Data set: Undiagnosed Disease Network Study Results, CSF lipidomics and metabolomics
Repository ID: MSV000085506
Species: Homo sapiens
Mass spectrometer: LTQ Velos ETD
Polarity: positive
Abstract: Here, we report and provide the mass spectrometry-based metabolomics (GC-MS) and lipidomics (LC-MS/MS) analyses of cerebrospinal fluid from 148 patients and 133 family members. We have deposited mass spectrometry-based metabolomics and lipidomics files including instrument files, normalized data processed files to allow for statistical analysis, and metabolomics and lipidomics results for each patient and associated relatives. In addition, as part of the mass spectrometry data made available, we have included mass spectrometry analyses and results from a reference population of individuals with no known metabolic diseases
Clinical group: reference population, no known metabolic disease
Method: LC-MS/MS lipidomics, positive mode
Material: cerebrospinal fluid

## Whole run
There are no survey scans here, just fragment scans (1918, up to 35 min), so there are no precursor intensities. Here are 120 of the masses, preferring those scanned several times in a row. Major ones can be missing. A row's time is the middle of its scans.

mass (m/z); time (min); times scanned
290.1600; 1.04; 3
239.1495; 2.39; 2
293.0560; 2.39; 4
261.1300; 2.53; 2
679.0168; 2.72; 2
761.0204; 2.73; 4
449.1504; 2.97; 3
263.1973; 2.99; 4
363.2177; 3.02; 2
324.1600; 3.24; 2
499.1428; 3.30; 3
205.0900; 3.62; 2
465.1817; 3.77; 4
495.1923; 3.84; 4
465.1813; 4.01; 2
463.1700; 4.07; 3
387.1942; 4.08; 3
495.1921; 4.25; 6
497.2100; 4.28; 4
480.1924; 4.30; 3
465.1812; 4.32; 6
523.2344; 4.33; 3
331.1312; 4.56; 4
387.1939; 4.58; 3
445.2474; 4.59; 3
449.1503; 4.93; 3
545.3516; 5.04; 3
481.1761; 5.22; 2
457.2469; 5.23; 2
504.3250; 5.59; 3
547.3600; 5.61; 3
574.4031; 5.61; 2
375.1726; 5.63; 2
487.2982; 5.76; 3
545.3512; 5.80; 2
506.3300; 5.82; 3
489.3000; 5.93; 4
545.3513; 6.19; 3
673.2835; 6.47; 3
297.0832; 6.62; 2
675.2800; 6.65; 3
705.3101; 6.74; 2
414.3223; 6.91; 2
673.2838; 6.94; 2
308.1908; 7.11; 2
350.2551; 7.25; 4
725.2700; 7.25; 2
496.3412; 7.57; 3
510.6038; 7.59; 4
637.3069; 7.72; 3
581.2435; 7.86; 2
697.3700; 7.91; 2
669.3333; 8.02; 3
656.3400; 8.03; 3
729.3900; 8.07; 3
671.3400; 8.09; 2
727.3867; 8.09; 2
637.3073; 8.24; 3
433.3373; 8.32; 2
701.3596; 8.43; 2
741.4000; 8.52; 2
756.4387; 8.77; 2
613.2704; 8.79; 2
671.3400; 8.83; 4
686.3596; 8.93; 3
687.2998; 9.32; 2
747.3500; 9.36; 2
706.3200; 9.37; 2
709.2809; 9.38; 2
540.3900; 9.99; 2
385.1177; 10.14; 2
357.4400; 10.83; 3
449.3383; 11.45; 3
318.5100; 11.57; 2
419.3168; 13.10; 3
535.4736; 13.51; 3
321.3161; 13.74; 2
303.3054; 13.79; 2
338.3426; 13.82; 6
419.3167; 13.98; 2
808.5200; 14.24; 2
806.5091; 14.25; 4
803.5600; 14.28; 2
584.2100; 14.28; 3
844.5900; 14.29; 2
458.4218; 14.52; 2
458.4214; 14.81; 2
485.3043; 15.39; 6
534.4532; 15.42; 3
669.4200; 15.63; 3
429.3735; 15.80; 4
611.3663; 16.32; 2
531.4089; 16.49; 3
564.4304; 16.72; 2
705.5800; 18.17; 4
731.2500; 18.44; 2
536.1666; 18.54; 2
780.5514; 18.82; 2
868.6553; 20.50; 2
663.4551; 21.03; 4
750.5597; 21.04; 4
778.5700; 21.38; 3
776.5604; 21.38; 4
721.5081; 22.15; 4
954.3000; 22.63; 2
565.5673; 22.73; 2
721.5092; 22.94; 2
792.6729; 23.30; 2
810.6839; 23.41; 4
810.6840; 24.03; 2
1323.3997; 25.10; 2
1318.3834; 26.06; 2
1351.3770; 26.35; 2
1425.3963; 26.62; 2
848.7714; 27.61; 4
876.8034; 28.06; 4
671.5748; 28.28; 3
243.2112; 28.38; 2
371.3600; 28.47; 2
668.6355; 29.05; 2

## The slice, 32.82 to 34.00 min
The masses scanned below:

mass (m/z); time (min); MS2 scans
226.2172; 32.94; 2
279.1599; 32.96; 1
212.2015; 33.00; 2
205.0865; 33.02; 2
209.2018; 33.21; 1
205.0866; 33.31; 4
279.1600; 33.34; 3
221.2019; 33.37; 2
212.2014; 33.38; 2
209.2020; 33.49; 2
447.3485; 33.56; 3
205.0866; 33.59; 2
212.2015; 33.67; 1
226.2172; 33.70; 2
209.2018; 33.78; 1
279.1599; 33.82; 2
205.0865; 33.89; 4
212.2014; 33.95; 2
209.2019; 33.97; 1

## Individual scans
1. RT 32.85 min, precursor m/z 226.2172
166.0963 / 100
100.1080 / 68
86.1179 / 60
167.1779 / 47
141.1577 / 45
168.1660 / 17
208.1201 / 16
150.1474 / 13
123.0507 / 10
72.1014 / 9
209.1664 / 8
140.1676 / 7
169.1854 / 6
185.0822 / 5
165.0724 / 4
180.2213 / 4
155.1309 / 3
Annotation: Best ion formula, uncertain: C14H28NO+. This scan alone may not settle the call. Some main peaks are unassigned, so the spectrum may be mixed.

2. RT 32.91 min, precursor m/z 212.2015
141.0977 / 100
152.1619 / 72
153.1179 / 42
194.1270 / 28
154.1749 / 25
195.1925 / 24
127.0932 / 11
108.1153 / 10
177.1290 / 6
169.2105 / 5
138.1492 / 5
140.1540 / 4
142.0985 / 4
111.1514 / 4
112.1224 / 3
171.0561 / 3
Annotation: Best ion formula, uncertain: C13H26NO+. This scan alone may not settle the call. Some main peaks are unassigned, so the spectrum may be mixed.

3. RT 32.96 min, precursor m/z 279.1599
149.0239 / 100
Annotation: C16H23O4+; most likely C16H22O4 as [M+H]+. No structure assigned. Confidence 0.78. Likely class: Benzene and substituted derivatives.
Annotated peaks:
  149.0239: C8H5O3+
Structure candidates for C16H22O4 [M+H]+, most likely first:
  Dibutyl phthalate, CCCCOC(=O)c1ccccc1C(=O)OCCCC, p=30%
  Diisobutyl phthalate, CC(C)COC(=O)c1ccccc1C(=O)OCC(C)C, p=6%
  Octyl hydrogen phthalate, CCCCCCCCOC(=O)c1ccccc1C(=O)O, p=6%
  not listed, p=58%

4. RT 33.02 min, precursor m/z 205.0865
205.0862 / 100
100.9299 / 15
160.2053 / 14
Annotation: Best ion formula, uncertain: C12H13O3+. This scan alone may not settle the call.

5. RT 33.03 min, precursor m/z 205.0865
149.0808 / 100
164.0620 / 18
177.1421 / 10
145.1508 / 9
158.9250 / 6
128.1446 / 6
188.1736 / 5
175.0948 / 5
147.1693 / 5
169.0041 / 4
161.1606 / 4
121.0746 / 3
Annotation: Best ion formula, uncertain: C12H13O3+. This scan alone may not settle the call. Some main peaks are unassigned, so the spectrum may be mixed.

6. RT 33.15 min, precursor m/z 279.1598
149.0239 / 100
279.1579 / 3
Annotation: C16H23O4+; most likely C16H22O4 as [M+H]+. No structure assigned. Confidence 0.71. Likely class: Benzene and substituted derivatives. This scan alone may not settle the call.
Annotated peaks:
  149.0239: C8H5O3+
  279.1579: C16H23O4+ precursor
Structure candidates for C16H22O4 [M+H]+, most likely first:
  Dibutyl phthalate, CCCCOC(=O)c1ccccc1C(=O)OCCCC, p=25%
  Diisobutyl phthalate, CC(C)COC(=O)c1ccccc1C(=O)OCC(C)C, p=5%
  Octyl hydrogen phthalate, CCCCCCCCOC(=O)c1ccccc1C(=O)O, p=4%
  not listed, p=66%

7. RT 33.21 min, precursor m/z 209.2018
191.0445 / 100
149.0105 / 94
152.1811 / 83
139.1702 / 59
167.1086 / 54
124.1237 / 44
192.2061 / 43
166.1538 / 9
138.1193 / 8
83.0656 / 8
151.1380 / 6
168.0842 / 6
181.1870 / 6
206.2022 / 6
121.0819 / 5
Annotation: Best ion formula, uncertain: C13H25N2+. This scan alone may not settle the call.

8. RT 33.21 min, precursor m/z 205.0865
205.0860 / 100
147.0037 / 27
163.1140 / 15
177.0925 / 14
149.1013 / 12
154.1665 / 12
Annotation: Best ion formula, uncertain: C12H13O3+. This scan alone may not settle the call.

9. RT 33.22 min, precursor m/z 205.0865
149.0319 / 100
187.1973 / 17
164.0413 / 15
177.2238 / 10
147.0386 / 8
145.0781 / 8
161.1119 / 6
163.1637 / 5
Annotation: Best ion formula, uncertain: C12H13O3+. This scan alone may not settle the call. Some main peaks are unassigned, so the spectrum may be mixed.

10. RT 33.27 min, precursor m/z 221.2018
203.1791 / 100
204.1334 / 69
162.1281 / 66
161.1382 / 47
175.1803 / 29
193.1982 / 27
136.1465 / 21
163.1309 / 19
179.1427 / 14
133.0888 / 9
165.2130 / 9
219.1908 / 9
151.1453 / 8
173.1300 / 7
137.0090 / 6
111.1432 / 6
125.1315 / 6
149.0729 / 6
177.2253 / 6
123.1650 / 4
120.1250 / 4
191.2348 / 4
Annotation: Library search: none. No confident formula. Precursor loses C3H9N to 162.1281. Small ions: 162.1281 C11H16N+.

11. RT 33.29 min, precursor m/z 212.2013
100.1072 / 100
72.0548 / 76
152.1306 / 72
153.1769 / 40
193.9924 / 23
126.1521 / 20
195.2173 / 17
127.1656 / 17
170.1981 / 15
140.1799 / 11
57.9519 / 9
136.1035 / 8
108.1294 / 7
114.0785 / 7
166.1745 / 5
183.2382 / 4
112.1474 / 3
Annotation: Best ion formula, uncertain: C13H26NO+. Some main peaks are unassigned, so the spectrum may be mixed.

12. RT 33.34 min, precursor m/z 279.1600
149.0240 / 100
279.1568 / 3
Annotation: C16H23O4+; most likely C16H22O4 as [M+H]+. No structure assigned. Confidence 0.78. Likely class: Benzene and substituted derivatives.
Annotated peaks:
  149.0240: C8H5O3+
  279.1568: C16H23O4+ precursor
Structure candidates for C16H22O4 [M+H]+, most likely first:
  Dibutyl phthalate, CCCCOC(=O)c1ccccc1C(=O)OCCCC, p=30%
  Diisobutyl phthalate, CC(C)COC(=O)c1ccccc1C(=O)OCC(C)C, p=6%
  Octyl hydrogen phthalate, CCCCCCCCOC(=O)c1ccccc1C(=O)O, p=6%
  not listed, p=58%

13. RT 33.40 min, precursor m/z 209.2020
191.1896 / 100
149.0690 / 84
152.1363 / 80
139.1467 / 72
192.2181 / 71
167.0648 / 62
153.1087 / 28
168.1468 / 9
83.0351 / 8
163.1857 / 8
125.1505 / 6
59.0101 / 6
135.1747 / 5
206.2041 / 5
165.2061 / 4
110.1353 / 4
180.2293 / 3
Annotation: Best ion formula, uncertain: C13H25N2+. This scan alone may not settle the call.

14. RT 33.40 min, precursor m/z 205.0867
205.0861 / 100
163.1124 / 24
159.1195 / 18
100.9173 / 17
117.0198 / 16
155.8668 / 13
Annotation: Best ion formula, uncertain: C12H13O3+. This scan alone may not settle the call.

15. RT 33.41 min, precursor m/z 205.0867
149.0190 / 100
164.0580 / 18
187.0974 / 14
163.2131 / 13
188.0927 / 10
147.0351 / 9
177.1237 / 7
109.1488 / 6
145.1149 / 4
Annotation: Best ion formula, uncertain: C12H13O3+. This scan alone may not settle the call. Some main peaks are unassigned, so the spectrum may be mixed.

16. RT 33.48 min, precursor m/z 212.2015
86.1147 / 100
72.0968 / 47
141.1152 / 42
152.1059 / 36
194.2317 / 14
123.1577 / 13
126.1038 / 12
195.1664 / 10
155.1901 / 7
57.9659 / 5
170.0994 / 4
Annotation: The ion is C13H26NO+. This scan alone may not settle the call. Some main peaks are unassigned, so the spectrum may be mixed.

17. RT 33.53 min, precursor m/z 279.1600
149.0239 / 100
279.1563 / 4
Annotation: C16H23O4+; most likely C16H22O4 as [M+H]+. No structure assigned. Confidence 0.78. Likely class: Benzene and substituted derivatives.
Annotated peaks:
  149.0239: C8H5O3+
Structure candidates for C16H22O4 [M+H]+, most likely first:
  Dibutyl phthalate, CCCCOC(=O)c1ccccc1C(=O)OCCCC, p=30%
  Diisobutyl phthalate, CC(C)COC(=O)c1ccccc1C(=O)OCC(C)C, p=6%
  Octyl hydrogen phthalate, CCCCCCCCOC(=O)c1ccccc1C(=O)O, p=6%
  not listed, p=58%

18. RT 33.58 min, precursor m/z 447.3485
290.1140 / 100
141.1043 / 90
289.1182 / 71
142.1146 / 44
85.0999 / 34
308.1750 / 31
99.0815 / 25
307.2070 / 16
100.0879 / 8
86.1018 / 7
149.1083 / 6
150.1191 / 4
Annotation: Best ion formula, uncertain: C28H47O4+. This scan alone may not settle the call. Some main peaks are unassigned, so the spectrum may be mixed.

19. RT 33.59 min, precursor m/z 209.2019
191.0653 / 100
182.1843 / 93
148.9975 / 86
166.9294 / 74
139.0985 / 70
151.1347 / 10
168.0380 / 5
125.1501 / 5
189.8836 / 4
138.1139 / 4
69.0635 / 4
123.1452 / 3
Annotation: Best ion formula, uncertain: C13H25N2+. This scan alone may not settle the call.

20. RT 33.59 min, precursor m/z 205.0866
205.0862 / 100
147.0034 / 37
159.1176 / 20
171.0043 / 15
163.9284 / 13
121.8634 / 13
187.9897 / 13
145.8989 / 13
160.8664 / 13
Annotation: Best ion formula, uncertain: C12H13O3+. This scan alone may not settle the call.

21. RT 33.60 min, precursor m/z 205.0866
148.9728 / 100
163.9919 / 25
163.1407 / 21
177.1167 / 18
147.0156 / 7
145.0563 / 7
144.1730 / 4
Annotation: Best ion formula, uncertain: C12H13O3+. This scan alone may not settle the call. Some main peaks are unassigned, so the spectrum may be mixed.

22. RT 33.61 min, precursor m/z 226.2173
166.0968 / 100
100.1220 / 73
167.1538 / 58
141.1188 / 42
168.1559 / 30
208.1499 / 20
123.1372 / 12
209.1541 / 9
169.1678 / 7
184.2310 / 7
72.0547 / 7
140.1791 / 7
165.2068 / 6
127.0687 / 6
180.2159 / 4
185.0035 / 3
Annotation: Best ion formula, uncertain: C14H28NO+. This scan alone may not settle the call. Some main peaks are unassigned, so the spectrum may be mixed.

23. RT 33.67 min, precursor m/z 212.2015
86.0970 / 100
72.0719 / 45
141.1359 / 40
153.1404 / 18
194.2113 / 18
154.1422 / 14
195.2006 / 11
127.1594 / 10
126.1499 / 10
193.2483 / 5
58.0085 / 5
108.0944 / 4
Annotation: Best ion formula, uncertain: C13H26NO+.

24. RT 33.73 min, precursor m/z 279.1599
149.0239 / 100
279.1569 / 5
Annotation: C16H23O4+; most likely C16H22O4 as [M+H]+. No structure assigned. Confidence 0.71. Likely class: Benzene and substituted derivatives. This scan alone may not settle the call.
Annotated peaks:
  149.0239: C8H5O3+
  279.1569: C16H23O4+ precursor
Structure candidates for C16H22O4 [M+H]+, most likely first:
  Dibutyl phthalate, CCCCOC(=O)c1ccccc1C(=O)OCCCC, p=25%
  Diisobutyl phthalate, CC(C)COC(=O)c1ccccc1C(=O)OCC(C)C, p=5%
  Octyl hydrogen phthalate, CCCCCCCCOC(=O)c1ccccc1C(=O)O, p=5%
  not listed, p=65%

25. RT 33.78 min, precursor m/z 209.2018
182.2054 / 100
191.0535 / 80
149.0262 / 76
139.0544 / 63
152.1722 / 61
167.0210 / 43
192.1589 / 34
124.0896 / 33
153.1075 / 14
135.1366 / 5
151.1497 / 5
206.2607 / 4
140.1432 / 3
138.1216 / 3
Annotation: Likely siloxane background ion. This scan alone may not settle the call. Confidence 0.93.

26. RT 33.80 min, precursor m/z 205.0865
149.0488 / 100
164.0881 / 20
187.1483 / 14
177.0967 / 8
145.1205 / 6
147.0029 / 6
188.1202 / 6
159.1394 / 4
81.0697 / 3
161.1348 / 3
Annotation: Best ion formula, uncertain: C12H13O3+. This scan alone may not settle the call. Some main peaks are unassigned, so the spectrum may be mixed.

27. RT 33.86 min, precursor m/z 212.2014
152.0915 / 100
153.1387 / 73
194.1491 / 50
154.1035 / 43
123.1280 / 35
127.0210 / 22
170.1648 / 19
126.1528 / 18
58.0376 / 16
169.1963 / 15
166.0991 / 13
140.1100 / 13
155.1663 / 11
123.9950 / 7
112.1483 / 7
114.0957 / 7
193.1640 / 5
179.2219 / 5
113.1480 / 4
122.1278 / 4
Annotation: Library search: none. No confident formula. Precursor loses HNCO to 169.1963. Small ions: 169.1963 C12H25+, 153.1387 C9H17N2+.

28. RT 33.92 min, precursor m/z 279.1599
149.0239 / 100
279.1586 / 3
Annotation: C16H23O4+; most likely C16H22O4 as [M+H]+. No structure assigned. Confidence 0.78. Likely class: Benzene and substituted derivatives.
Annotated peaks:
  149.0239: C8H5O3+
  279.1586: C16H23O4+ precursor
Structure candidates for C16H22O4 [M+H]+, most likely first:
  Dibutyl phthalate, CCCCOC(=O)c1ccccc1C(=O)OCCCC, p=30%
  Diisobutyl phthalate, CC(C)COC(=O)c1ccccc1C(=O)OCC(C)C, p=7%
  Octyl hydrogen phthalate, CCCCCCCCOC(=O)c1ccccc1C(=O)O, p=7%
  not listed, p=56%

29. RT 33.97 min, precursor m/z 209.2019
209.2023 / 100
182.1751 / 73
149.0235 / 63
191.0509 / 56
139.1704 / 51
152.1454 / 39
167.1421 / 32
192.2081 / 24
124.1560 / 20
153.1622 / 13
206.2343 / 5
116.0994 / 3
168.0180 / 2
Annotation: Likely siloxane background ion. This scan alone may not settle the call. Confidence 0.93.

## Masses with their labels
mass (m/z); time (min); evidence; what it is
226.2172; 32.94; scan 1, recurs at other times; tentatively C14H28NO+ (the spectrum may be mixed) (perhaps background, or a peak's tail)
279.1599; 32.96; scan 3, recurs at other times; probably C16H22O4 [M+H]+ (perhaps background, or a peak's tail)
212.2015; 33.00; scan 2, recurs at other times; tentatively C13H26NO+ (the spectrum may be mixed) (perhaps background, or a peak's tail)
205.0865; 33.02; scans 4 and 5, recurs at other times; tentatively C12H13O3+ (perhaps background, or a peak's tail)
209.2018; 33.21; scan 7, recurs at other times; tentatively C13H25N2+ (perhaps background, or a peak's tail)
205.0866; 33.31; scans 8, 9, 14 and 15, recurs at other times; tentatively C12H13O3+ (perhaps background, or a peak's tail)
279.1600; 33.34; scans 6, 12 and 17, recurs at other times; probably C16H22O4 [M+H]+ (perhaps background, or a peak's tail)
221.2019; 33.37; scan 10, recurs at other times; unknown (perhaps background, or a peak's tail)
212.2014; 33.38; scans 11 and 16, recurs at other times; tentatively C13H26NO+ (the spectrum may be mixed) (perhaps background, or a peak's tail)
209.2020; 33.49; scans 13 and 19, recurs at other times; tentatively C13H25N2+ (perhaps background, or a peak's tail)
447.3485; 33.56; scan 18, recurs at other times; tentatively C28H47O4+ (the spectrum may be mixed) (perhaps background, or a peak's tail)
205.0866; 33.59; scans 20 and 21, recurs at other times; tentatively C12H13O3+ (perhaps background, or a peak's tail)
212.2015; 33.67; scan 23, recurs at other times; tentatively C13H26NO+ (perhaps background, or a peak's tail)
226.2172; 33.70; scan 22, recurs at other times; tentatively C14H28NO+ (the spectrum may be mixed) (perhaps background, or a peak's tail)
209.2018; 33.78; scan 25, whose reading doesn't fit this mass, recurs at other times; unknown (perhaps background, or a peak's tail)
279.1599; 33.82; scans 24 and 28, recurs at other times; probably C16H22O4 [M+H]+ (perhaps background, or a peak's tail)
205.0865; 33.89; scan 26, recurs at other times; tentatively C12H13O3+ (the spectrum may be mixed) (perhaps background, or a peak's tail)
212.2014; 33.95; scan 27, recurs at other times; unknown (perhaps background, or a peak's tail)
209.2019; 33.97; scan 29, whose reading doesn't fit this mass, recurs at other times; unknown (perhaps background, or a peak's tail)